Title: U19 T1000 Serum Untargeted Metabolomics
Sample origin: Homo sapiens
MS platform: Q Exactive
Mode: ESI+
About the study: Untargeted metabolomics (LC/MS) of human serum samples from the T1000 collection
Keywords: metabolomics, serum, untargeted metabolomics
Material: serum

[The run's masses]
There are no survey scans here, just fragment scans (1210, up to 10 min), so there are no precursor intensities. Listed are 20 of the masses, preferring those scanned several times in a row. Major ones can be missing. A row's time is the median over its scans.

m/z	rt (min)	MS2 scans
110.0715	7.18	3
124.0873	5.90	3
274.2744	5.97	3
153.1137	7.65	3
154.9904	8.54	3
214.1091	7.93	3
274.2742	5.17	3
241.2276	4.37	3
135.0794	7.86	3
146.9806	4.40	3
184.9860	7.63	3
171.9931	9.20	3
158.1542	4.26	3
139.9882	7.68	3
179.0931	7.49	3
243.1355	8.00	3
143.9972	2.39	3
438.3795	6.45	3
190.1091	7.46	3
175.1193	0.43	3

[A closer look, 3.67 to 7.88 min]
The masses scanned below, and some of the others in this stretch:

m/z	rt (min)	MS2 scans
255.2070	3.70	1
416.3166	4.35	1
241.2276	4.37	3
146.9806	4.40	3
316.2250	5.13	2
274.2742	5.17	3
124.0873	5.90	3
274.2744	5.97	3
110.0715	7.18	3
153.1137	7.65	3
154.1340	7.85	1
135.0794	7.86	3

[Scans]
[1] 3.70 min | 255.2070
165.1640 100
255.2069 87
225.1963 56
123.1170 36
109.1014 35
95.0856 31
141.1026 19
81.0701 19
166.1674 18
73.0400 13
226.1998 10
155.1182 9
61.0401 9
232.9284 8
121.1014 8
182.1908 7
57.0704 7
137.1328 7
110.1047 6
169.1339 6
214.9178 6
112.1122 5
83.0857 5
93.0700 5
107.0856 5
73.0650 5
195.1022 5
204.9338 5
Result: Best ion formula, uncertain: C14H27N2O2+. Estimated probability 0.85.
Peak formulas, by exact mass:
57.0704 = C4H9+
73.0400 = C2H5N2O+
73.0650 = C4H9O+
81.0701 = C6H9+
83.0857 = C6H11+
93.0700 = C7H9+
95.0856 = C7H11+
107.0856 = C8H11+
109.1014 = C8H13+
112.1122 = C7H14N+
121.1014 = C9H13+
123.1170 = C9H15+
137.1328 = C10H17+
141.1026 = C7H13N2O+
155.1182 = C8H15N2O+
165.1640 = C12H21+ loss of C2H6N2O2
169.1339 = C9H17N2O+ loss of C5H10O
182.1908 = C12H24N+ loss of C2H3NO2
225.1963 = C13H25N2O+ loss of CH2O
255.2069 = precursor

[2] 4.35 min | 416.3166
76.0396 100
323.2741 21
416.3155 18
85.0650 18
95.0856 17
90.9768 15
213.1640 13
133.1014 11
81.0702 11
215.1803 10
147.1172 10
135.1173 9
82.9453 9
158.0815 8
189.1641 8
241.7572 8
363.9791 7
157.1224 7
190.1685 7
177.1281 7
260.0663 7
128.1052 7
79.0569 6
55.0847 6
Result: [M+H-H2O]+ of C26H43NO4: Glycolithocholic acid, CC(CCC(=O)NCC(=O)O)C1CCC2C3CCC4CC(O)CCC4(C)C3CCC12C, or an isomer much like it. Estimated probability 1.00. Likely class: Steroids and steroid derivatives.
Chance of each structure:
Glycolithocholic acid, CC(CCC(=O)NCC(=O)O)C1CCC2C3CCC4CC(O)CCC4(C)C3CCC12C as [M+H-H2O]+: 48%
CC(CCC(=O)NCC(=O)O)C1CCC2C3C(O)CC4CCCCC4(C)C3CCC12C as [M+H-H2O]+ (in silico): 3%
CC(CCC(=O)NCC(=O)O)C1CCC2C3CCC4CC=CCC4(C)C3CCC12C as [M+H]+ (in silico): 3%
none of these: 46%
Peak formulas, by exact mass:
76.0396 = C2H6NO2+
81.0702 = C6H9+
85.0650 = C5H9O+
95.0856 = C7H11+
133.1014 = C10H13+
135.1173 = C10H15+
147.1172 = C11H15+
157.1224 = C9H17O2+
158.0815 = C7H12NO3+
177.1281 = C12H17O+
189.1641 = C14H21+
213.1640 = C16H21+
215.1803 = C16H23+
323.2741 = C24H35+ loss of C2H7NO3
416.3155 = precursor

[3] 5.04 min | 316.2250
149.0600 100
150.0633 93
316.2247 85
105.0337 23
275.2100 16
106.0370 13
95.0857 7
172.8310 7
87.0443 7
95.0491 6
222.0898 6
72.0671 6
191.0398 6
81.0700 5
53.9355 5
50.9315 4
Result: Ion formula C18H31NNaO2+; adduct and structure open. Another ion of the same compound would help confirm this. Estimated probability 0.98.
Peak formulas, by exact mass:
81.0700 = C6H9+
87.0443 = C4H7O2+
95.0491 = C6H7O+
95.0857 = C7H11+
105.0337 = C7H5O+
149.0600 = C9H9O2+
316.2247 = precursor

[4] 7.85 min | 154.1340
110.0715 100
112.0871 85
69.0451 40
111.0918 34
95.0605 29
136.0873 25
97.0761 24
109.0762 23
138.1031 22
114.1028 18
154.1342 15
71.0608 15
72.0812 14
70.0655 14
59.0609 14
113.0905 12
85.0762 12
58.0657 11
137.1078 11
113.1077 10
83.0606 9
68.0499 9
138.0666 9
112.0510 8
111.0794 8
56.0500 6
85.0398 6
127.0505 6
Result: C8H16N3+; most likely C8H15N3 as [M+H]+. No structure assigned. Estimated probability 0.84.
Peak formulas, by exact mass:
56.0500 = C3H6N+ loss of C5H10N2
58.0657 = C3H8N+ loss of C5H8N2
59.0609 = C2H7N2+ loss of C6H9N
68.0499 = C4H6N+ loss of C4H10N2
69.0451 = C3H5N2+ loss of C5H11N
70.0655 = C4H8N+ loss of C4H8N2
71.0608 = C3H7N2+ loss of C5H9N
72.0812 = C4H10N+ loss of C4H6N2
83.0606 = C4H7N2+ loss of C4H9N
85.0762 = C4H9N2+ loss of C4H7N
95.0605 = C5H7N2+ loss of C3H9N
97.0761 = C5H9N2+ loss of C3H7N
109.0762 = C6H9N2+ loss of C2H7N
110.0715 = C5H8N3+ loss of C3H8
111.0918 = C6H11N2+ loss of C2H5N
112.0871 = C5H10N3+ loss of C3H6
113.1077 = C6H13N2+ loss of C2H3N
114.1028 = C5H12N3+ loss of C3H4
137.1078 = C8H13N2+ loss of NH3
138.1031 = C7H12N3+ loss of CH4
154.1342 = precursor

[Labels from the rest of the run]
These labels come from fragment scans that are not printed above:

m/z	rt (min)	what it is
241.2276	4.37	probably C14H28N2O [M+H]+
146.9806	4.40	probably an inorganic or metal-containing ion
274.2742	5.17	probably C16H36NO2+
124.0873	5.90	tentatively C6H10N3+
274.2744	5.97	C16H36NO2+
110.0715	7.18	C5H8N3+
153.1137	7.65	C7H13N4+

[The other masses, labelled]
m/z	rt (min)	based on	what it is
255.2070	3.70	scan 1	tentatively C14H27N2O2+
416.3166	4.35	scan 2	Glycolithocholic acid or an isomer, C26H43NO4 [M+H-H2O]+
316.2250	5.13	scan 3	probably C18H31NNaO2+
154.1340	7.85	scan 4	probably C8H15N3 [M+H]+
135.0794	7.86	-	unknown